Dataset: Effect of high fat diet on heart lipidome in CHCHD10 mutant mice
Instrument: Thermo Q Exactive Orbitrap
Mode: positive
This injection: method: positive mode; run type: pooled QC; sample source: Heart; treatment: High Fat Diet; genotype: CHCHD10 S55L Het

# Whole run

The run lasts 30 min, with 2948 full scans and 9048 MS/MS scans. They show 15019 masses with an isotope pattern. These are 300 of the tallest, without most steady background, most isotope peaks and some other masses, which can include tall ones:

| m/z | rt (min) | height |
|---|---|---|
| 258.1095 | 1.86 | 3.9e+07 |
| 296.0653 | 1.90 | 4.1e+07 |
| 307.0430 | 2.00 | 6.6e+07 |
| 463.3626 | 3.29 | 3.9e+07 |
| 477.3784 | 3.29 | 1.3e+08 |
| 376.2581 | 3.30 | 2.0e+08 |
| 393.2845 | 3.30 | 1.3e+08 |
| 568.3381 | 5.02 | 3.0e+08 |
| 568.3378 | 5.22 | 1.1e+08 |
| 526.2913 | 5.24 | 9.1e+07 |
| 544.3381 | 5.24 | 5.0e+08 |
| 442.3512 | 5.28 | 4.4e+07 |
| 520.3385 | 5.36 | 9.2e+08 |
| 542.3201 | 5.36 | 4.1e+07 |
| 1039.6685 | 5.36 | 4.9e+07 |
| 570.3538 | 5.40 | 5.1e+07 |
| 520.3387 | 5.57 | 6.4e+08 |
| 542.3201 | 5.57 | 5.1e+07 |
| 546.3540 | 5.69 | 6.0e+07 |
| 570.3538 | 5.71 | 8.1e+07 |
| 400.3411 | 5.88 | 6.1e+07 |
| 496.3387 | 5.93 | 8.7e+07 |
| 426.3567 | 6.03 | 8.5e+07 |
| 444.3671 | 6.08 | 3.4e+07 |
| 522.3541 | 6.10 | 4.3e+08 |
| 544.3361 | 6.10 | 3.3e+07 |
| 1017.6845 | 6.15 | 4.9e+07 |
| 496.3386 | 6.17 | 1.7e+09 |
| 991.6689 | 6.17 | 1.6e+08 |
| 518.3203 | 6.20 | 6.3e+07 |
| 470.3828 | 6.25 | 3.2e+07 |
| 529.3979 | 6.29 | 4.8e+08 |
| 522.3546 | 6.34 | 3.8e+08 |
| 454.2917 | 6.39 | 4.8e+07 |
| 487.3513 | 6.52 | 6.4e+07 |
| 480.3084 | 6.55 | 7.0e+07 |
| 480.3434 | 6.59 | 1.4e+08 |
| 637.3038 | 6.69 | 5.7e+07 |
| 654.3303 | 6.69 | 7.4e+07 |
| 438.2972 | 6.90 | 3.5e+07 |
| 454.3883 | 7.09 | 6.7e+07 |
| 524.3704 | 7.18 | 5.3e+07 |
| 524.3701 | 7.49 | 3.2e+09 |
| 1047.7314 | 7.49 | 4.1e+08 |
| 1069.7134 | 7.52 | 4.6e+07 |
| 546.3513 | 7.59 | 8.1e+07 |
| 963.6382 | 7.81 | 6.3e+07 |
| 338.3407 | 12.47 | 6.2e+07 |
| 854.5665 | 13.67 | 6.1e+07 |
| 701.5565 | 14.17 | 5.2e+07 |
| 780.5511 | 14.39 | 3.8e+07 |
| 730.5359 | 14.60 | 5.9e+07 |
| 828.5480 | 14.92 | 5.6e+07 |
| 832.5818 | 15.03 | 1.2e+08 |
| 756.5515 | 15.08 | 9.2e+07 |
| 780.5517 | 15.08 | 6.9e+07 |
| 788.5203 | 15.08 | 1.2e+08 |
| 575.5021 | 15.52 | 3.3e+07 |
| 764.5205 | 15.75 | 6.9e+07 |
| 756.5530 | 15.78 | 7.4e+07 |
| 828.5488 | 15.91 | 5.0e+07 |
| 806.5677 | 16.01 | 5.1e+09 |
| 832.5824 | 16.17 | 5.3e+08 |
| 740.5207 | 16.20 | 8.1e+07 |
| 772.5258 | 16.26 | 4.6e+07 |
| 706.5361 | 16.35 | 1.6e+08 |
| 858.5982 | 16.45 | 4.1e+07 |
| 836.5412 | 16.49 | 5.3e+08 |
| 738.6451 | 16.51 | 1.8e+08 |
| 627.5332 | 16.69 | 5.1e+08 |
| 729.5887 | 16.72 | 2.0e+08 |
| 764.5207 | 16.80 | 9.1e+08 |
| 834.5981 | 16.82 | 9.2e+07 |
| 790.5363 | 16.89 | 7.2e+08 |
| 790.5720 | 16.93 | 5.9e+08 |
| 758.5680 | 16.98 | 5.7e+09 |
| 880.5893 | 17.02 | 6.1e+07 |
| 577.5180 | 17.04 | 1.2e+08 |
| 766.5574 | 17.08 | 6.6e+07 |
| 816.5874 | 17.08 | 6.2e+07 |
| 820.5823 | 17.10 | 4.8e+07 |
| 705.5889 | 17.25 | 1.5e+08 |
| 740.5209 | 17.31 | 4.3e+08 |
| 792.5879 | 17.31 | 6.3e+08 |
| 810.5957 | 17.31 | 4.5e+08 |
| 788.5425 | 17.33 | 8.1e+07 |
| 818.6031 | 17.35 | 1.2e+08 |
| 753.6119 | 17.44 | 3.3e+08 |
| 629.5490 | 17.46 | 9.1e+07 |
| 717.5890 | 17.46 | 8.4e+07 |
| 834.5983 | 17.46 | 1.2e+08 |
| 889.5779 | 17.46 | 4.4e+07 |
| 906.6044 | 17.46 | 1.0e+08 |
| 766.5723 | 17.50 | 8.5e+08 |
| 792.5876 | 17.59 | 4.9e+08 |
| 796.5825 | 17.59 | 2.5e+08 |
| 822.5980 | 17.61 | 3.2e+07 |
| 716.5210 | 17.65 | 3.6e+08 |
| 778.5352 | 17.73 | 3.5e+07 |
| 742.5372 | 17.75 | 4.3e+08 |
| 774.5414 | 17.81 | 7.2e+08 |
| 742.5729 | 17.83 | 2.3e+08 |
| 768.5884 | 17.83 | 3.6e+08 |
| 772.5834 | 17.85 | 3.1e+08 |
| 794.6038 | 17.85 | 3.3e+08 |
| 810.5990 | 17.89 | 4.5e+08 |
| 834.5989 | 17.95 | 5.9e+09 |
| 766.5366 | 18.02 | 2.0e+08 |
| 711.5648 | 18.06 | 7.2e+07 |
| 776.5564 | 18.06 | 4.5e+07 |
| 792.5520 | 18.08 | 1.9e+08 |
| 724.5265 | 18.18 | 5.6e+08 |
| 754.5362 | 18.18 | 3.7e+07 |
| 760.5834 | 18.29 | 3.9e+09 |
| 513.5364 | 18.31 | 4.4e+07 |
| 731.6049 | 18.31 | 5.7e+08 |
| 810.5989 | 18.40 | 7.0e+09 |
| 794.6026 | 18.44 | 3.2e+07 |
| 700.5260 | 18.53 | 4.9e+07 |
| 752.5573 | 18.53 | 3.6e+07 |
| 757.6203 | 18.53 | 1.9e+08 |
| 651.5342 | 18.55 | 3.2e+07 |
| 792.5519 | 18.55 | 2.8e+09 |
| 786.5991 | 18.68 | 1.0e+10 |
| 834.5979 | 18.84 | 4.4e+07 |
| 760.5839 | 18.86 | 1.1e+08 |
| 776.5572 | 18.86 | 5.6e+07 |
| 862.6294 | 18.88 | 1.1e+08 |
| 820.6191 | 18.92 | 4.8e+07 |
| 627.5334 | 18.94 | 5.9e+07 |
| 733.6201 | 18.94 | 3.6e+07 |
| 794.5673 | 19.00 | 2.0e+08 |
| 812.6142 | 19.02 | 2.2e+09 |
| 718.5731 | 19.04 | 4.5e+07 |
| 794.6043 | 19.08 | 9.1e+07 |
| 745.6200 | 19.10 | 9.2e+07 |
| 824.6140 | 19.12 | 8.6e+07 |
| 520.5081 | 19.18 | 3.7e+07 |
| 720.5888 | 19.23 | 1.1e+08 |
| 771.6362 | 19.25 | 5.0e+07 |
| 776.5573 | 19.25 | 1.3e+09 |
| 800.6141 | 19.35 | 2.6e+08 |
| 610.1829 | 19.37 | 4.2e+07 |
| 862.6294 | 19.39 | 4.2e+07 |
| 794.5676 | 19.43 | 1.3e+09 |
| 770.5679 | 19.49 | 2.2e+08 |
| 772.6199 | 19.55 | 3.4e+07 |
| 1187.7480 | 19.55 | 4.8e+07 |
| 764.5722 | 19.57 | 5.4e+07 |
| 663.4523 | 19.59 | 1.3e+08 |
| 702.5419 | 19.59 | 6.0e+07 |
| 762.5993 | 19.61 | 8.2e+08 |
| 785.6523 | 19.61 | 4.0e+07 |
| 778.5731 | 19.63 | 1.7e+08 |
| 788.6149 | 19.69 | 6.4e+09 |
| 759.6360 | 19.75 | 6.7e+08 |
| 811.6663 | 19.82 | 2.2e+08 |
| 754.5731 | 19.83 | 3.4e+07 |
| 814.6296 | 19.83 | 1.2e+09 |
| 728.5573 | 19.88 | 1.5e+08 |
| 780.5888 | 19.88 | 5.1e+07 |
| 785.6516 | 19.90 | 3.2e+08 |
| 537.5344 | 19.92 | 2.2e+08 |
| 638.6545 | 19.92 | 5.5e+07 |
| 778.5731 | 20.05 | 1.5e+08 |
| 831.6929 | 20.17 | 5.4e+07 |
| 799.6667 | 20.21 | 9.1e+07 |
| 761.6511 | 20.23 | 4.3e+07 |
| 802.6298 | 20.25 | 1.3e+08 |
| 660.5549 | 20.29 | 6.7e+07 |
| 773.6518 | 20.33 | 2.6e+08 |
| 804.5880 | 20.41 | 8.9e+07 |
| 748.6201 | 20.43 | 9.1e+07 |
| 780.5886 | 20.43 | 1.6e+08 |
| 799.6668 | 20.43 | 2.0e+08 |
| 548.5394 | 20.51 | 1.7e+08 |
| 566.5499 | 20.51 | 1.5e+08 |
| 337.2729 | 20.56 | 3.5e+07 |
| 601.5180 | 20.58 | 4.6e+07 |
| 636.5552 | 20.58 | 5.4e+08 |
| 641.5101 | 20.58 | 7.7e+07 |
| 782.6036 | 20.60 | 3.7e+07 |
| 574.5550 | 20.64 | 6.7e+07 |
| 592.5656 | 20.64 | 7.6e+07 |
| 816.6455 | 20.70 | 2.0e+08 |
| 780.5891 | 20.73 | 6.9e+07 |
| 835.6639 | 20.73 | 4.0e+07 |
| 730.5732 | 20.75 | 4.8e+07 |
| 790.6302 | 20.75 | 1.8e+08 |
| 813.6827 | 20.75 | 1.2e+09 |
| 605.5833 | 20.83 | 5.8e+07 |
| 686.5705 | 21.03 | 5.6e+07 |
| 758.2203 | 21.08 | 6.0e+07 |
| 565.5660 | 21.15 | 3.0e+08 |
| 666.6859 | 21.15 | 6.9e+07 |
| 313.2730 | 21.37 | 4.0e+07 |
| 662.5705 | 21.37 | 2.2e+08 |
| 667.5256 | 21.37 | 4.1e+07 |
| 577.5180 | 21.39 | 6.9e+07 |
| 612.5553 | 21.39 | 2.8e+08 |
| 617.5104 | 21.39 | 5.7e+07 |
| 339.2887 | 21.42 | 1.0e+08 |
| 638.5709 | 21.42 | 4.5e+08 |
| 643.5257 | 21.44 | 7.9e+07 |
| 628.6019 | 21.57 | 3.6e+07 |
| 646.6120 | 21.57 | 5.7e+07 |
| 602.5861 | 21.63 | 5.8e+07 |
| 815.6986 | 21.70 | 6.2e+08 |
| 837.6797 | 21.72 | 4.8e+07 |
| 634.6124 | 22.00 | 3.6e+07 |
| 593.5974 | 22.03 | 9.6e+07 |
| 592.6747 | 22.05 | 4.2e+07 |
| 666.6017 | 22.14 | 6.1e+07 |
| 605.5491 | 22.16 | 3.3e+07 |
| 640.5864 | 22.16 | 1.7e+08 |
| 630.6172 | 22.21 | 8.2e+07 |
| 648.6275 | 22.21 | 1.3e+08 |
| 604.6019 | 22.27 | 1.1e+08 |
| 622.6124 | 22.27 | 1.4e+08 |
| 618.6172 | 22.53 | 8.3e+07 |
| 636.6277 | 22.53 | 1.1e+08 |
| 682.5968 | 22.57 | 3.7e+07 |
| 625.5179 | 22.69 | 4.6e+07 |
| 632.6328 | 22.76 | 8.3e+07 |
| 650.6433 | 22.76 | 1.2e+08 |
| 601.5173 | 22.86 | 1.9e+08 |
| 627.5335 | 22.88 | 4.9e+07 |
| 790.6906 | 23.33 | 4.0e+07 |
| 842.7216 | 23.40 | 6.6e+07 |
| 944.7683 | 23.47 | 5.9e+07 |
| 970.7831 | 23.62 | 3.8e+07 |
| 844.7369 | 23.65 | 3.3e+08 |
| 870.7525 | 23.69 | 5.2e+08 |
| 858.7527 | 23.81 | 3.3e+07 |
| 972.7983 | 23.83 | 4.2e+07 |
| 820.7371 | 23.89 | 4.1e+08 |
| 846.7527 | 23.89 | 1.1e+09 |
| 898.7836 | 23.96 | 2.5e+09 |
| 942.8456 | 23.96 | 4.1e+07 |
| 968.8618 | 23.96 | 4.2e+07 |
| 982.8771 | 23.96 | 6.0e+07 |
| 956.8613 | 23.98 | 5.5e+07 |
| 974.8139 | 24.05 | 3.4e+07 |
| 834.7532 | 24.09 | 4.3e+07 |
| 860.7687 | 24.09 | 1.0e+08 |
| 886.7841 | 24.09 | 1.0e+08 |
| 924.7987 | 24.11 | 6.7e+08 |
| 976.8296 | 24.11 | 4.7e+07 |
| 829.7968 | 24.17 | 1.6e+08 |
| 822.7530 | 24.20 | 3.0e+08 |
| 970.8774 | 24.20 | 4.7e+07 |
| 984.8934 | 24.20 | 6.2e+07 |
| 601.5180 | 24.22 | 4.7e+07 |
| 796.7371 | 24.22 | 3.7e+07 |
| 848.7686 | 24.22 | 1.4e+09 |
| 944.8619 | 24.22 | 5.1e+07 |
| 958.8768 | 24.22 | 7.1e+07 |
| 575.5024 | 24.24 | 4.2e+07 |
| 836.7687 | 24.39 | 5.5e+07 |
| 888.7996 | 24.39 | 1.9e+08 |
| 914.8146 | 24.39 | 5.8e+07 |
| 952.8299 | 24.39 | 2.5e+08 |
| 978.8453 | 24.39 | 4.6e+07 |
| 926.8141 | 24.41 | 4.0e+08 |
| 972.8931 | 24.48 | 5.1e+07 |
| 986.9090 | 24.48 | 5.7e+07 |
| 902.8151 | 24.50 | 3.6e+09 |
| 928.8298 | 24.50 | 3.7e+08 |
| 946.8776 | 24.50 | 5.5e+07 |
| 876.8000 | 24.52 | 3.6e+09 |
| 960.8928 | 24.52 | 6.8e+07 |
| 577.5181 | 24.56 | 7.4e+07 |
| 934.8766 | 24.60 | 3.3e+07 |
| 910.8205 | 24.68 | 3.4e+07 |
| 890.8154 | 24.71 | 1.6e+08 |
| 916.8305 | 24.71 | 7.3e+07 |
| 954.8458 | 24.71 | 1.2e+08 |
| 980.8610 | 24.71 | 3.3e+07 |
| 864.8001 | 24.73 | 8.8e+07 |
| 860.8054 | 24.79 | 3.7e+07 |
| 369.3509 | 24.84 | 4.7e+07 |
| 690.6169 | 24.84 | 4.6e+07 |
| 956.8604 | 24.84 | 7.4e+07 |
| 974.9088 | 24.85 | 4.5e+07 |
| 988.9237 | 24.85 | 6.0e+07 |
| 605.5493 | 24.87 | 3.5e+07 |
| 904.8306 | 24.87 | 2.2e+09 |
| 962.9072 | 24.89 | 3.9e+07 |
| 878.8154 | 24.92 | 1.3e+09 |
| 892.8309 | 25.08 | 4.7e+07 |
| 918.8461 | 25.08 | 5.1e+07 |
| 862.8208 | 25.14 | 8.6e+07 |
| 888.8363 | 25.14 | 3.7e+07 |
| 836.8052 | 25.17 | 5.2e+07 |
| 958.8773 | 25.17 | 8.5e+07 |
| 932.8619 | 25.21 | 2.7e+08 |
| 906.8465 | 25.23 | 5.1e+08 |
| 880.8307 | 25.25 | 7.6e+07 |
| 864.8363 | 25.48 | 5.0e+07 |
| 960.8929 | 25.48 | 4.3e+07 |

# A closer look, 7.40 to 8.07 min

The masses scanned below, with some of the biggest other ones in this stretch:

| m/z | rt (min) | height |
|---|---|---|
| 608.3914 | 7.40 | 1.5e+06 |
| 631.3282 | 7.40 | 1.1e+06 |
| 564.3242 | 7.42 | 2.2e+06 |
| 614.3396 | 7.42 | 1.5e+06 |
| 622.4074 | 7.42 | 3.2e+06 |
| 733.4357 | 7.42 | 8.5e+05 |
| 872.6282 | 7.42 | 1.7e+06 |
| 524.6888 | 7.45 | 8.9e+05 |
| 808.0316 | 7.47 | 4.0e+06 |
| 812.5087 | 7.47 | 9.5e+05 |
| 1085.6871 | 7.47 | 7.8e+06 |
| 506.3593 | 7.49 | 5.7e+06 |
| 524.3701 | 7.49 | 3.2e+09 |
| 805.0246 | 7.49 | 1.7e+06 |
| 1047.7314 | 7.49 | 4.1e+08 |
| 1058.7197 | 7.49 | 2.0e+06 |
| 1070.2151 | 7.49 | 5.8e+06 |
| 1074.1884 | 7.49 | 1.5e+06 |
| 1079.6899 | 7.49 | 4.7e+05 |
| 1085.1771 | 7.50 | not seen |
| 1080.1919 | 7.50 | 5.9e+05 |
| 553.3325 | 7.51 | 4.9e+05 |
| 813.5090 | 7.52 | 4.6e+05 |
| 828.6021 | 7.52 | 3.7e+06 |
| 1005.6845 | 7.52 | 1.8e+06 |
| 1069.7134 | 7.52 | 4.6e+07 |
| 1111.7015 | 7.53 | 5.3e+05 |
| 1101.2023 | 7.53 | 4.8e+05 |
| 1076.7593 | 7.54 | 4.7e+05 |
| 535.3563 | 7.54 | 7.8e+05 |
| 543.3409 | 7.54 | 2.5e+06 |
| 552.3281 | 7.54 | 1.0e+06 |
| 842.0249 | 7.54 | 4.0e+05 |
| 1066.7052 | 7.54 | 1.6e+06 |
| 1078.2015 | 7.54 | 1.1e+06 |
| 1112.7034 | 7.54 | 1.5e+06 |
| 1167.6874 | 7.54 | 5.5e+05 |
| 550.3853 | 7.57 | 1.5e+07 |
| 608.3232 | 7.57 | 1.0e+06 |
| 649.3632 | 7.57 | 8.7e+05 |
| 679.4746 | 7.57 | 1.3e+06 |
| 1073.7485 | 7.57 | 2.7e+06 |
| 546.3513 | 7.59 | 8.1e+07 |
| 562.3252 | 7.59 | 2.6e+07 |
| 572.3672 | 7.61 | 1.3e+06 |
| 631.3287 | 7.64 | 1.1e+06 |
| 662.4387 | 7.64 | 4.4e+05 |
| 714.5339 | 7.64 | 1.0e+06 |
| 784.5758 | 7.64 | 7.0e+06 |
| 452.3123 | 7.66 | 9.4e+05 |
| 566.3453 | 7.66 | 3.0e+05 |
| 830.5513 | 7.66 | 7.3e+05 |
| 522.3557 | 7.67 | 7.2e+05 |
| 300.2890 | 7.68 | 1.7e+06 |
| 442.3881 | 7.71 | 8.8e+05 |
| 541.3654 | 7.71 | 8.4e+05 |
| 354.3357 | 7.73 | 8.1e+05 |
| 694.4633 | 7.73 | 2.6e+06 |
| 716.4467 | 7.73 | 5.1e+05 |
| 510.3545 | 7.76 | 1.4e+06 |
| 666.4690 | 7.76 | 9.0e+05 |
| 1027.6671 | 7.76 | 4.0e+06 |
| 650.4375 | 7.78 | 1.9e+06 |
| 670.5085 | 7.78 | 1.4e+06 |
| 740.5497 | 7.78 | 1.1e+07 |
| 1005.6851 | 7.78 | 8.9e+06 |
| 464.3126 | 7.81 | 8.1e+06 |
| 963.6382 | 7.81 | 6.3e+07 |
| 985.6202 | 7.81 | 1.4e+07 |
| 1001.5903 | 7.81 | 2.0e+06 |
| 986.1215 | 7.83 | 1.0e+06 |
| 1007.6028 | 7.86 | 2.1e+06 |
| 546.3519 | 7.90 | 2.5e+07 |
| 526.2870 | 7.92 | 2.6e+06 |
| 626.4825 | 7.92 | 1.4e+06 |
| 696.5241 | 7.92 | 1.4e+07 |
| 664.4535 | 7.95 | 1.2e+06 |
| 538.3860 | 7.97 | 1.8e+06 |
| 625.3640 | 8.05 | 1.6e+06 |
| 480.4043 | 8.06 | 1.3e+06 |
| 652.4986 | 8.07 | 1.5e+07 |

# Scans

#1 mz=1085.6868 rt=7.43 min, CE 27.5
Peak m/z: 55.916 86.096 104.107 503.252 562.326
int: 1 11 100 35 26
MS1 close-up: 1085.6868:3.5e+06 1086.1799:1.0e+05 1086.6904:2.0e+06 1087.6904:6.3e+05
Composition C52H108KN2O14P2+; not identified further. Another ion of the same compound would help confirm this. Confidence 0.92.
Peak assignments: m/z 86.096 C5H12N+ | m/z 104.107 C5H14NO+

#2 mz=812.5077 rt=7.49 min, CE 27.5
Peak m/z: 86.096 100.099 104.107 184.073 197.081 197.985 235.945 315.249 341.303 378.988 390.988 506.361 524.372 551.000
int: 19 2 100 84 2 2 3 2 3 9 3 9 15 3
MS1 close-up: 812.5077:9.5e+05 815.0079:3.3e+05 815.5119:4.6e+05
Low-mass fragments fit 104.107 C5H14NO+, 86.096 C5H12N+. Possible markers: 104.107 (choline). Formula: undetermined. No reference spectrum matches.

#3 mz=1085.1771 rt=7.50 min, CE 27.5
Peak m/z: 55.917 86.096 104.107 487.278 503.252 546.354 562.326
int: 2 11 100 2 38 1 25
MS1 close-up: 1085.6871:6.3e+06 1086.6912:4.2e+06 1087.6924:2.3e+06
Low-mass fragments fit 104.107 C5H14NO+, 86.096 C5H12N+. Possible markers: 104.107 (choline). Formula: undetermined. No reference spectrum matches.

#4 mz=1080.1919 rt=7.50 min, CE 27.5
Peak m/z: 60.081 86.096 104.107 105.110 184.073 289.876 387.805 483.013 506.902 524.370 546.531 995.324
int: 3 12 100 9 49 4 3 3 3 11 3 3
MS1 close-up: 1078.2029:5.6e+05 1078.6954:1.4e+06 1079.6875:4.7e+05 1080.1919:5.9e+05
Low-mass fragments fit 104.107 C5H14NO+, 86.096 C5H12N+. Possible markers: 104.107 (choline). Formula: undetermined. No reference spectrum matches.

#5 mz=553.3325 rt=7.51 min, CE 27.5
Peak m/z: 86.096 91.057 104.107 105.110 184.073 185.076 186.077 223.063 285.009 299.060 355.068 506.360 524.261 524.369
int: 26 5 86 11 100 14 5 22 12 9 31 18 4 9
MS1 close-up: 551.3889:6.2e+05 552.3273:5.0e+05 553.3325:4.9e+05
Low-mass fragments fit 104.107 C5H14NO+, 86.096 C5H12N+. Possible markers: 104.107 (choline). Formula: undetermined. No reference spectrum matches.

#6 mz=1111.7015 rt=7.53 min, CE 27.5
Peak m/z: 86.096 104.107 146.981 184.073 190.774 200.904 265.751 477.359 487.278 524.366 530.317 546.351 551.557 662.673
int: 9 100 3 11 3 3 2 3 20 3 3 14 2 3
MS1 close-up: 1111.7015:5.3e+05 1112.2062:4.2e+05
Low-mass fragments fit 104.107 C5H14NO+, 86.096 C5H12N+. Possible markers: 104.107 (choline). Formula: undetermined. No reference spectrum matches.

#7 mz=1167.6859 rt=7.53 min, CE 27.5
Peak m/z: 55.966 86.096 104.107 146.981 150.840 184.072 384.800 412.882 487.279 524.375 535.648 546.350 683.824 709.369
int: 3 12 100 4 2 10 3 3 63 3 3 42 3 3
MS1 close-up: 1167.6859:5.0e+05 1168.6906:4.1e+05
Low-mass fragments fit 104.107 C5H14NO+, 86.096 C5H12N+. Possible markers: 104.107 (choline). Formula: undetermined. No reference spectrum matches.

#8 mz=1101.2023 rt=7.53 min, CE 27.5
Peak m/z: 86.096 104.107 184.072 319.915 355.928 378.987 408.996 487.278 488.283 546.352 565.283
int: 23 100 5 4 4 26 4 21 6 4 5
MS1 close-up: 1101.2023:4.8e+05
Low-mass fragments fit 104.107 C5H14NO+, 86.096 C5H12N+. Possible markers: 104.107 (choline). Formula: undetermined. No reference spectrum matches.

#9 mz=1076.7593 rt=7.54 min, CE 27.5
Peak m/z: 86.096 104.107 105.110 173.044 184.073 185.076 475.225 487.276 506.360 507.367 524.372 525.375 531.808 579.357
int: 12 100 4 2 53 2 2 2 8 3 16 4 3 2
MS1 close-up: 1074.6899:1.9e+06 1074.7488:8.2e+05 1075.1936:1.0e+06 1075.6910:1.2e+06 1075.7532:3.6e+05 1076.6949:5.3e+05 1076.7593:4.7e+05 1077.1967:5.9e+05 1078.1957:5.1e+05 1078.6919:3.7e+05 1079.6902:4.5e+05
Low-mass fragments fit 104.107 C5H14NO+, 86.096 C5H12N+. Possible markers: 104.107 (choline). Formula: undetermined. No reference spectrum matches. The spectrum may be mixed.

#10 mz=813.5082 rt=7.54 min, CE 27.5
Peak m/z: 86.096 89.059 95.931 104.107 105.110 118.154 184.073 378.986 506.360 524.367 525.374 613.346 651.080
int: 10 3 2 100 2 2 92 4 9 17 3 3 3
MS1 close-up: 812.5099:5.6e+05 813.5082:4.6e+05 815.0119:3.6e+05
Low-mass fragments fit 104.107 C5H14NO+, 86.096 C5H12N+. Possible markers: 104.107 (choline). Formula: undetermined. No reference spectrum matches.

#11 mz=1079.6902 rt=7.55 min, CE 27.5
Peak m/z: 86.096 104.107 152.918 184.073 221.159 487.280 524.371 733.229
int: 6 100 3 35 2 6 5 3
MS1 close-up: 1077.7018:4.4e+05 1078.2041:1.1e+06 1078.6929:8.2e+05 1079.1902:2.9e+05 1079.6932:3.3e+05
Low-mass fragments fit 104.107 C5H14NO+, 86.096 C5H12N+. Possible markers: 104.107 (choline). Formula: undetermined. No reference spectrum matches.

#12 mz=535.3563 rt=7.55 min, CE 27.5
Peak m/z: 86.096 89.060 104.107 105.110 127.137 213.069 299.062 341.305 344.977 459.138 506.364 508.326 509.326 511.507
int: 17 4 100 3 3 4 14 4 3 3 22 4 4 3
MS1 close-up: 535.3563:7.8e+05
Low-mass fragments fit 104.107 C5H14NO+, 86.096 C5H12N+. Possible markers: 104.107 (choline), 86.096 (leucine or isoleucine immonium). Candidate ion formulas, none certain: C30H51N2O4S+, score 0.09. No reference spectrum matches.

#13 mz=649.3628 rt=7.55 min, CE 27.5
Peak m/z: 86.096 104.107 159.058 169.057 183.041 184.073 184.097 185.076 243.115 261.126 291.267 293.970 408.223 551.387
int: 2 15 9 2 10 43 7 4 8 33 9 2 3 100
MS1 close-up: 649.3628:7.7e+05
C31H58N2O8PS+; most likely C31H57N2O8PS as [M+H]+. No structure assigned. Confidence 0.95. Class: Carboxylic acids and derivatives.
Peak assignments: m/z 104.107 C5H14NO+ | m/z 159.058 C6H11N2OS+ | m/z 183.041 C5H12O5P+ | m/z 184.097 C9H14NO3+ | m/z 291.267 C20H35O+ | m/z 551.387 C31H55N2O4S+ loss of H3PO4
Structure candidates for C31H57N2O8PS [M+H]+, most likely first: CCCCCC=CCC=CCCCCCCCCCC(=O)SCCNC(=O)CCNC(=O)C(O)C(C)(C)COP(=O)(O)O (in silico) (0.21) | other (0.79)

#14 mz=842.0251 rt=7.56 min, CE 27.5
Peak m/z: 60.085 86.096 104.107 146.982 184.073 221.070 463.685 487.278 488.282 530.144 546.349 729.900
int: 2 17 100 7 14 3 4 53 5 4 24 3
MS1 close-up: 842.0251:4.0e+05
Low-mass fragments fit 104.107 C5H14NO+, 86.096 C5H12N+. Possible markers: 104.107 (choline). Formula: undetermined. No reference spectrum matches.

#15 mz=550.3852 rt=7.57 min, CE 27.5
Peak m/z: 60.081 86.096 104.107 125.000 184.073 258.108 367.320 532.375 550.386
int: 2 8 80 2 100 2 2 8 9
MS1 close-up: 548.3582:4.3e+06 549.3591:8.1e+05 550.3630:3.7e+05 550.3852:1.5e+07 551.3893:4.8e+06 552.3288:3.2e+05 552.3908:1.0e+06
Lipid: LPC 20:1 (C28H56NO7P, [M+H]+).
Peak assignments: m/z 86.096 C5H12N+ | m/z 104.107 C5H14NO+ | m/z 532.375 C28H55NO6P+ loss of H2O | m/z 550.386 C28H57NO7P+ precursor

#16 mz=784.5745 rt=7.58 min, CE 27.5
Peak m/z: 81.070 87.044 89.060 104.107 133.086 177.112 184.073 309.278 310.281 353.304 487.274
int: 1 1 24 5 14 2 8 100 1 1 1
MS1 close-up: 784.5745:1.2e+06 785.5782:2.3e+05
C40H82NO13+; most likely C40H78O13 as [M+NH4]+. No structure assigned. Confidence 0.97.
Peak assignments: m/z 89.060 C4H9O2+ | m/z 133.086 C6H13O3+ | m/z 309.278 C20H37O2+
Structure candidates for C40H78O13 [M+NH4]+, most likely first: CCCCCCCCC=CCCCCCCCC(=O)OCCOCCOCCOCCOCCOCCOCCOCCOCCOCCOCCO (in silico) (0.20) | other (0.80)

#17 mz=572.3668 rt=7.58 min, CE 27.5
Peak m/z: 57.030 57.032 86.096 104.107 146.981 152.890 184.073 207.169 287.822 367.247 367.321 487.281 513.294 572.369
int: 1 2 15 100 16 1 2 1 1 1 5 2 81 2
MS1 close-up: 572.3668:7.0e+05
Comes out with scan 15, and together they fit one molecule, C28H56NO7P, as [M+H]+ there and [M+Na]+ here. The ion is then C28H56NNaO7P+.
Peak assignments: m/z 86.096 C5H12N+ | m/z 104.107 C5H14NO+ | m/z 146.981 C2H5NaO4P+ | m/z 367.321 C23H43O3+ | m/z 513.294 C25H47NaO7P+ loss of C3H9N | m/z 572.369 C28H56NNaO7P+ precursor

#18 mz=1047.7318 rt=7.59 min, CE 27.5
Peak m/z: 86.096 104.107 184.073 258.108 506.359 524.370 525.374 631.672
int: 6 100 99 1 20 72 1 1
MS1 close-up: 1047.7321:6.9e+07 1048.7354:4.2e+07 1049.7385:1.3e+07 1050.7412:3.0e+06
Appears at about the same time as scan 1, and the two masses fit one molecule, C52H108N2O14P2, as [M+K]+ there and [M+H]+ here. That would make the ion C52H109N2O14P2+.
Peak assignments: m/z 86.096 C5H12N+ | m/z 104.107 C5H14NO+ | m/z 506.359 C26H53NO6P+

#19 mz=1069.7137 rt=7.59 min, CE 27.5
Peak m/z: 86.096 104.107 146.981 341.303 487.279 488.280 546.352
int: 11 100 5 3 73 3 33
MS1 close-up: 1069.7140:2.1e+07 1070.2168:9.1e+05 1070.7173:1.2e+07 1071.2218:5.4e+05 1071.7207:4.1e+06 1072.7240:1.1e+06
Elutes with scan 1, and together they fit one molecule, C52H108N2O14P2, as [M+K]+ there and [M+Na]+ here. The ion is then C52H108N2NaO14P2+.
Peak assignments: m/z 86.096 C5H12N+ | m/z 104.107 C5H14NO+ | m/z 146.981 C2H5NaO4P+

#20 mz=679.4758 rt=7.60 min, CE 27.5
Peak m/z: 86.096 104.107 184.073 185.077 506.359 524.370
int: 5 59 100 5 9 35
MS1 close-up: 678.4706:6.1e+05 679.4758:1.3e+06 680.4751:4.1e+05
Candidate ion formulas, none certain: C33H68N4O8P+, score 0.57. If right, neutral C33H67N4O8P, [M+H]+. Assuming C33H68N4O8P+: peaks explained: 524.370 C26H55NO7P+, 506.359 C26H53NO6P+, 104.107 C5H14NO+, 86.096 C5H12N+. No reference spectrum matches.

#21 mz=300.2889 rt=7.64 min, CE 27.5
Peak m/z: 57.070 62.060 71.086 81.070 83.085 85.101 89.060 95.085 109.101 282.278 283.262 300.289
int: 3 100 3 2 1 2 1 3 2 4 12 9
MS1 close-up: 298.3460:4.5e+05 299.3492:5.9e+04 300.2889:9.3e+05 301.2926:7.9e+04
Putatively Palmitoylethanolamide (C18H37NO2, [M+H]+): CCCCCCCCCCCCCCCC(=O)NCCO The spectrum does not place double bonds or branches.
Peak assignments: m/z 57.070 C4H9+ | m/z 62.060 C2H8NO+ | m/z 71.086 C5H11+ | m/z 81.070 C6H9+ | m/z 83.085 C6H11+ | m/z 85.101 C6H13+ | m/z 95.085 C7H11+ | m/z 109.101 C8H13+ | m/z 282.278 C18H36NO+ loss of H2O | m/z 283.262 C18H35O2+ loss of NH3 | m/z 300.289 C18H38NO2+ precursor

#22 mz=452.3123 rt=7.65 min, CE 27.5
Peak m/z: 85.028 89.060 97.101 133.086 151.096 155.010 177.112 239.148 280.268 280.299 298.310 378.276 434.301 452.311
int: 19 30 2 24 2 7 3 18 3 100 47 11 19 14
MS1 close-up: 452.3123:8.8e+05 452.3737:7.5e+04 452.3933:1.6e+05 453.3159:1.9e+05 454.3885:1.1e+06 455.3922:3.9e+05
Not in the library, but it fragments like LPE O-16:1 offset by +14.0157 = +CH2. That gives C22H46NO6P ([M+H]+). The scaffold is a hypothesis.
Peak assignments: m/z 97.101 C7H13+ | m/z 155.010 C3H8O5P+ | m/z 280.299 C19H38N+ loss of C3H9O6P | m/z 298.310 C19H40NO+ loss of C3H7O5P | m/z 378.276 C19H41NO4P+ loss of C3H6O2 | m/z 434.301 C22H45NO5P+ loss of H2O | m/z 452.311 C22H47NO6P+ precursor

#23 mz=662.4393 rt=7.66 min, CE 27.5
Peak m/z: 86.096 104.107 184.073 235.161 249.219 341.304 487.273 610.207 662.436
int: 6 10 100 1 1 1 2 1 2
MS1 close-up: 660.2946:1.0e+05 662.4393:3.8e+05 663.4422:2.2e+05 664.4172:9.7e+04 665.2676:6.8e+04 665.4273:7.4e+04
Low-mass fragments fit 104.107 C5H14NO+, 86.096 C5H12N+. Formula: undetermined. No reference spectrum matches.

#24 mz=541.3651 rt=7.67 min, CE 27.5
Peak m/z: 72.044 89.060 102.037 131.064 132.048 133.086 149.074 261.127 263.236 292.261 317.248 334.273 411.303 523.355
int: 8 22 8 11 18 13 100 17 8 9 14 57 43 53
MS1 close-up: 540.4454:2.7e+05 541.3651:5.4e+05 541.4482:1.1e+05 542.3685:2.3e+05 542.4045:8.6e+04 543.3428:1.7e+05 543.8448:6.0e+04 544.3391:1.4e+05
C29H53N2O5S+; most likely C29H52N2O5S as [M+H]+. No structure assigned. Confidence 0.89. Class: Fatty Acyls.
Peak assignments: m/z 72.044 C3H6NO+ | m/z 102.037 C4H8NS+ | m/z 131.064 C5H11N2S+ | m/z 132.048 C5H10NOS+ | m/z 149.074 C5H13N2OS+ | m/z 263.236 C18H31O+ | m/z 317.248 C21H33O2+ | m/z 334.273 C21H36NO2+ | m/z 411.303 C23H43N2O2S+ loss of C6H10O3 | m/z 523.355 C29H51N2O4S+ loss of H2O
Structure candidates for C29H52N2O5S [M+H]+, most likely first: CCCCCC=CCC=CCCCCCCCC(=O)SCCNC(=O)CCNC(=O)C(O)C(C)(C)CO (in silico) (0.21) | other (0.79)

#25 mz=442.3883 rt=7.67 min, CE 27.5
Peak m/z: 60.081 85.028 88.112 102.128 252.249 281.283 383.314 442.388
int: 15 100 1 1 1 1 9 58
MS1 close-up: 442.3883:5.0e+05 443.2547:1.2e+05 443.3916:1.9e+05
CAR 19:0, C26H51NO4, [M+H]+; acylcarnitine by its class-specific fragments.
Peak assignments: m/z 60.081 C3H10N+ | m/z 85.028 C4H5O2+ | m/z 383.314 C23H43O4+ loss of C3H9N | m/z 442.388 C26H52NO4+ precursor

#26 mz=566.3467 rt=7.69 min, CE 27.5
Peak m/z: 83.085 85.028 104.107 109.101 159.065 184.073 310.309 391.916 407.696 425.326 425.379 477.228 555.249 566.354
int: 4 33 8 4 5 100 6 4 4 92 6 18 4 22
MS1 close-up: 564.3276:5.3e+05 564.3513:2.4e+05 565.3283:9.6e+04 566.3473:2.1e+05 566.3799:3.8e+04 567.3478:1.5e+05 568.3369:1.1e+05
Candidate ion formulas, none certain: C34H48NO6+, score 0.72. Assuming C34H48NO6+: assigned product ions: 310.309 C20H40NO+, 159.065 C7H11O4+, 104.107 C5H14NO+, 85.028 C4H5O2+. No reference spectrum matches.

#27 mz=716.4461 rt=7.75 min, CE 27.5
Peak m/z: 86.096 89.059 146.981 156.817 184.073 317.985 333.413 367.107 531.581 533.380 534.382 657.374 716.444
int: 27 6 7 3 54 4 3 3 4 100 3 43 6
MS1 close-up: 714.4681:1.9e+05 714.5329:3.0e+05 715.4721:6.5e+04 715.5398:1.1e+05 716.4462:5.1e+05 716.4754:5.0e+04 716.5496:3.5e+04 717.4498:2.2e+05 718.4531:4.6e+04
A weak lead: PS 29:0, C35H68NO10P, [M+Na]+. Another ion of the same compound would help confirm this. Confidence 0.65.
Peak assignments: m/z 86.096 C5H12N+ | m/z 146.981 C2H5NaO4P+ | m/z 533.380 C30H54NaO6+ loss of C5H14NO4P | m/z 657.374 C32H59NaO10P+ loss of C3H9N | m/z 716.444 C35H68NNaO10P+ precursor

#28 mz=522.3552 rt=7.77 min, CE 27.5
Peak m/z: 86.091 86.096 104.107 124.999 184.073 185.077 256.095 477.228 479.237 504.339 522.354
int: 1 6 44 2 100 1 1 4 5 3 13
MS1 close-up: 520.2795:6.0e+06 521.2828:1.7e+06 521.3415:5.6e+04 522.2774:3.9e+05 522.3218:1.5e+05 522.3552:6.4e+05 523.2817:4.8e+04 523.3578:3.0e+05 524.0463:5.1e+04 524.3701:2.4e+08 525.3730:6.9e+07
LPC 18:1, C26H52NO7P, [M+H]+; lysophosphatidylcholine by its class-specific fragments.
Peak assignments: m/z 86.096 C5H12N+ | m/z 104.107 C5H14NO+ | m/z 522.354 C26H53NO7P+ precursor

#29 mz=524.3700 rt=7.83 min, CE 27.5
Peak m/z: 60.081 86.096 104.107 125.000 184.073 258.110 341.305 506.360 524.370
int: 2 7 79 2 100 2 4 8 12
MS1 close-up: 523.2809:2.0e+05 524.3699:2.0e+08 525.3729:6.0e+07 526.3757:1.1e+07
Lipid: LPC 18:0 (C26H54NO7P, [M+H]+).
Peak assignments: m/z 86.096 C5H12N+ | m/z 104.107 C5H14NO+ | m/z 506.360 C26H53NO6P+ loss of H2O | m/z 524.370 C26H55NO7P+ precursor

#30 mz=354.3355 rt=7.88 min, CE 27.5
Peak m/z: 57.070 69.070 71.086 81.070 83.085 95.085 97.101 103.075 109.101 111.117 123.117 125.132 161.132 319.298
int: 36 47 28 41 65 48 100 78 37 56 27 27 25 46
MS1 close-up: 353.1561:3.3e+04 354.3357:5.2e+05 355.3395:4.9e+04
Composition C22H44NO2+; not identified further. Confidence 0.96.
Peak assignments: m/z 57.070 C4H9+ | m/z 69.070 C5H9+ | m/z 71.086 C5H11+ | m/z 81.070 C6H9+ | m/z 83.085 C6H11+ | m/z 95.085 C7H11+ | m/z 97.101 C7H13+ | m/z 103.075 C5H11O2+ | m/z 109.101 C8H13+ | m/z 111.117 C8H15+ | m/z 123.117 C9H15+ | m/z 125.132 C9H17+ | m/z 161.132 C12H17+ | m/z 319.298 C22H39O+ loss of H2O + NH3

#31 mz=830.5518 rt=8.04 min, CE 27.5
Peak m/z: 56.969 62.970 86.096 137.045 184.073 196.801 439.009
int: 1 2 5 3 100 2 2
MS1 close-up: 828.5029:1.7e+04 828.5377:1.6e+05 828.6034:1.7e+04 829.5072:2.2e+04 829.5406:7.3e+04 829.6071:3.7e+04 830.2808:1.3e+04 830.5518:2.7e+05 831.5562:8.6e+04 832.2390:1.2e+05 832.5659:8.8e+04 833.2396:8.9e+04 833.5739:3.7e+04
Ion formula probably C44H81NO11P+. Confidence 0.71.
Peak assignments: m/z 86.096 C5H12N+

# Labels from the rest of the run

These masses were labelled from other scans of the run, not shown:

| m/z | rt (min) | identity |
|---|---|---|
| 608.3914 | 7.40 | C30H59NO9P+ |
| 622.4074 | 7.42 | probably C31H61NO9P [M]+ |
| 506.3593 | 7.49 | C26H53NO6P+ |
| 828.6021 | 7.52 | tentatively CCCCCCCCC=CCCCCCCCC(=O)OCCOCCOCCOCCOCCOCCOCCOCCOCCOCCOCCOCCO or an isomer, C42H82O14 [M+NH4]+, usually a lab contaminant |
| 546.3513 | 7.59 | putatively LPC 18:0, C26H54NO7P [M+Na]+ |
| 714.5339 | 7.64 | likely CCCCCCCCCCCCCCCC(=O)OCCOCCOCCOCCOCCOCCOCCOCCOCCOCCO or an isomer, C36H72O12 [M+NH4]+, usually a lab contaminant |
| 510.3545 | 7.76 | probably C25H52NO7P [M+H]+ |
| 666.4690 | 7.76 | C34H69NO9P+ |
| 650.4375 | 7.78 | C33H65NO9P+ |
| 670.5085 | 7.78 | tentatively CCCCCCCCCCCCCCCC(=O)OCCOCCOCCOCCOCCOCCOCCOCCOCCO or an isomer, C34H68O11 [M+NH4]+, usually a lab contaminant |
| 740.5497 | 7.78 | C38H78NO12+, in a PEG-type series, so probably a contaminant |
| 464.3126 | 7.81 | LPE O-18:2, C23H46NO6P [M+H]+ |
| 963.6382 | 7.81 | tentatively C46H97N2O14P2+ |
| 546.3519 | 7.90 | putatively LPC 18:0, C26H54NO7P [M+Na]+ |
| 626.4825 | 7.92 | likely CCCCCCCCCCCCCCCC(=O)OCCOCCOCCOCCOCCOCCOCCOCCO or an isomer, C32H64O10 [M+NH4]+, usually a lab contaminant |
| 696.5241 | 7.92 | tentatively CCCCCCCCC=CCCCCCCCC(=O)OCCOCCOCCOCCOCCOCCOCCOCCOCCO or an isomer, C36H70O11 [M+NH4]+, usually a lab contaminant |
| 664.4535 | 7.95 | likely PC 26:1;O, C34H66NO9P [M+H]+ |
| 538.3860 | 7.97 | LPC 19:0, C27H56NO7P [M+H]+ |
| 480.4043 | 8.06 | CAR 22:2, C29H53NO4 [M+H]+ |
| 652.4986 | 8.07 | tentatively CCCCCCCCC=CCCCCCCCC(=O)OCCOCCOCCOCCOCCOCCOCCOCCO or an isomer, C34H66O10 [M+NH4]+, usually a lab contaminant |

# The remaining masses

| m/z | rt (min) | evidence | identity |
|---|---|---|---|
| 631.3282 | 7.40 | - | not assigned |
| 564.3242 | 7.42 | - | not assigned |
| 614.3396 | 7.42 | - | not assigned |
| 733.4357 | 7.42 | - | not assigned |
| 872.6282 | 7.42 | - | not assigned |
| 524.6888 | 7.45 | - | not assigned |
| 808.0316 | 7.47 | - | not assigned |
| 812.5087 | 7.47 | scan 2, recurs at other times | not assigned (perhaps background, or a peak's tail) |
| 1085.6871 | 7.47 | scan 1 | probably C52H108KN2O14P2+ |
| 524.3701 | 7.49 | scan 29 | LPC 18:0, C26H54NO7P [M+H]+ |
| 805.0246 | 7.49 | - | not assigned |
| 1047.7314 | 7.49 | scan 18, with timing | probably [2M+H]+ of the molecule that gives 524.3701 (LPC 18:0) |
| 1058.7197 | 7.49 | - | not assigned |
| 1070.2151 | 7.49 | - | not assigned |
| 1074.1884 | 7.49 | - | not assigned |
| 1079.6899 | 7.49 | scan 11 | not assigned |
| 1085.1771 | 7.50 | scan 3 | not assigned |
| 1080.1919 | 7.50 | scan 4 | not assigned |
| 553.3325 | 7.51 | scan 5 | not assigned |
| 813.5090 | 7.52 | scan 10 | not assigned |
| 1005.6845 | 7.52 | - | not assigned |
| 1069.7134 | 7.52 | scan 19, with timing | probably [2M+Na]+ of the molecule that gives 524.3701 (LPC 18:0) |
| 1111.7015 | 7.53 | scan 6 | not assigned |
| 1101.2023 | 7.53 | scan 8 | not assigned |
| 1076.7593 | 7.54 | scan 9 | not assigned |
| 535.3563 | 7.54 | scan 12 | not assigned |
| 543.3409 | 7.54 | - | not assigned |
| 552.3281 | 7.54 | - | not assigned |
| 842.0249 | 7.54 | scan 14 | not assigned |
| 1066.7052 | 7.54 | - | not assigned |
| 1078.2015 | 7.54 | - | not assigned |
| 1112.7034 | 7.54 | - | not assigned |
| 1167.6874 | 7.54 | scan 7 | not assigned |
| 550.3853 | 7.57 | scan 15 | LPC 20:1, C28H56NO7P [M+H]+ |
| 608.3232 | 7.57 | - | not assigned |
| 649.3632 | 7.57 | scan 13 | probably C31H57N2O8PS [M+H]+ |
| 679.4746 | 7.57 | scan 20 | not assigned |
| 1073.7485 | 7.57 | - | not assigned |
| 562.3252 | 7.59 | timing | probably [M+K]+ of the molecule that gives 546.3513 (putatively LPC 18:0) |
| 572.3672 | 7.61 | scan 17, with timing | probably [M+Na]+ of the molecule that gives 550.3853 (LPC 20:1) |
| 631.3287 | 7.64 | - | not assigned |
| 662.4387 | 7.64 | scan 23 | not assigned |
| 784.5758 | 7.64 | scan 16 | probably C40H78O13 [M+NH4]+, in a PEG-type series, so probably a contaminant |
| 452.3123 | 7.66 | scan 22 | probably C22H46NO6P [M+H]+ |
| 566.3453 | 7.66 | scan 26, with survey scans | probably an isotope peak of 563.3483 |
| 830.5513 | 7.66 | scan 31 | tentatively C44H81NO11P+ |
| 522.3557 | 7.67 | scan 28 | LPC 18:1, C26H52NO7P [M+H]+ |
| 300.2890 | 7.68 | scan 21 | putatively Palmitoylethanolamide or an isomer, C18H37NO2 [M+H]+ |
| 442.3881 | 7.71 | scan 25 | CAR 19:0, C26H51NO4 [M+H]+ |
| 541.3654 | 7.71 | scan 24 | probably C29H52N2O5S [M+H]+ |
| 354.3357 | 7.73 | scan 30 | C22H44NO2+ |
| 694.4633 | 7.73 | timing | probably [M+H]+ of the molecule that gives 716.4467 (tentatively PS 29:0) |
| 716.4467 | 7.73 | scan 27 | tentatively PS 29:0, C35H68NO10P [M+Na]+ |
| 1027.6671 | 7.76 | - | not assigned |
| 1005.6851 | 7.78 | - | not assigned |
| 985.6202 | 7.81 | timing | probably [M+Na]+ of the molecule that gives 963.6382 (tentatively C46H96N2O14P2) |
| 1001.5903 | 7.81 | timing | probably [M+K]+ of the molecule that gives 963.6382 (tentatively C46H96N2O14P2) |
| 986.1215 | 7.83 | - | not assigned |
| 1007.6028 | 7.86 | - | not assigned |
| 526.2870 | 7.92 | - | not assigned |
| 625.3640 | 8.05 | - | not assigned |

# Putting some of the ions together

- At 7.49 min, 3 masses probably come from one molecule, LPC 18:0 (C26H54NO7P): 524.3701 [M+H]+, 1047.7314 [2M+H]+ and 1069.7134 [2M+Na]+.
- At 7.57 min, 2 masses probably come from one molecule, LPC 20:1 (C28H56NO7P): 550.3853 [M+H]+ and 572.3672 [M+Na]+.
- At 7.59 min, 2 masses probably come from one molecule, putatively LPC 18:0 (C26H54NO7P): 546.3513 [M+Na]+ and 562.3252 [M+K]+.
- At 7.73 min, 2 masses probably come from one molecule, tentatively PS 29:0 (C35H68NO10P): 716.4467 [M+Na]+ and 694.4633 [M+H]+.
- At 7.81 min, 3 masses probably come from one molecule, C46H96N2O14P2: 963.6382 [M+H]+, 985.6202 [M+Na]+ and 1001.5903 [M+K]+.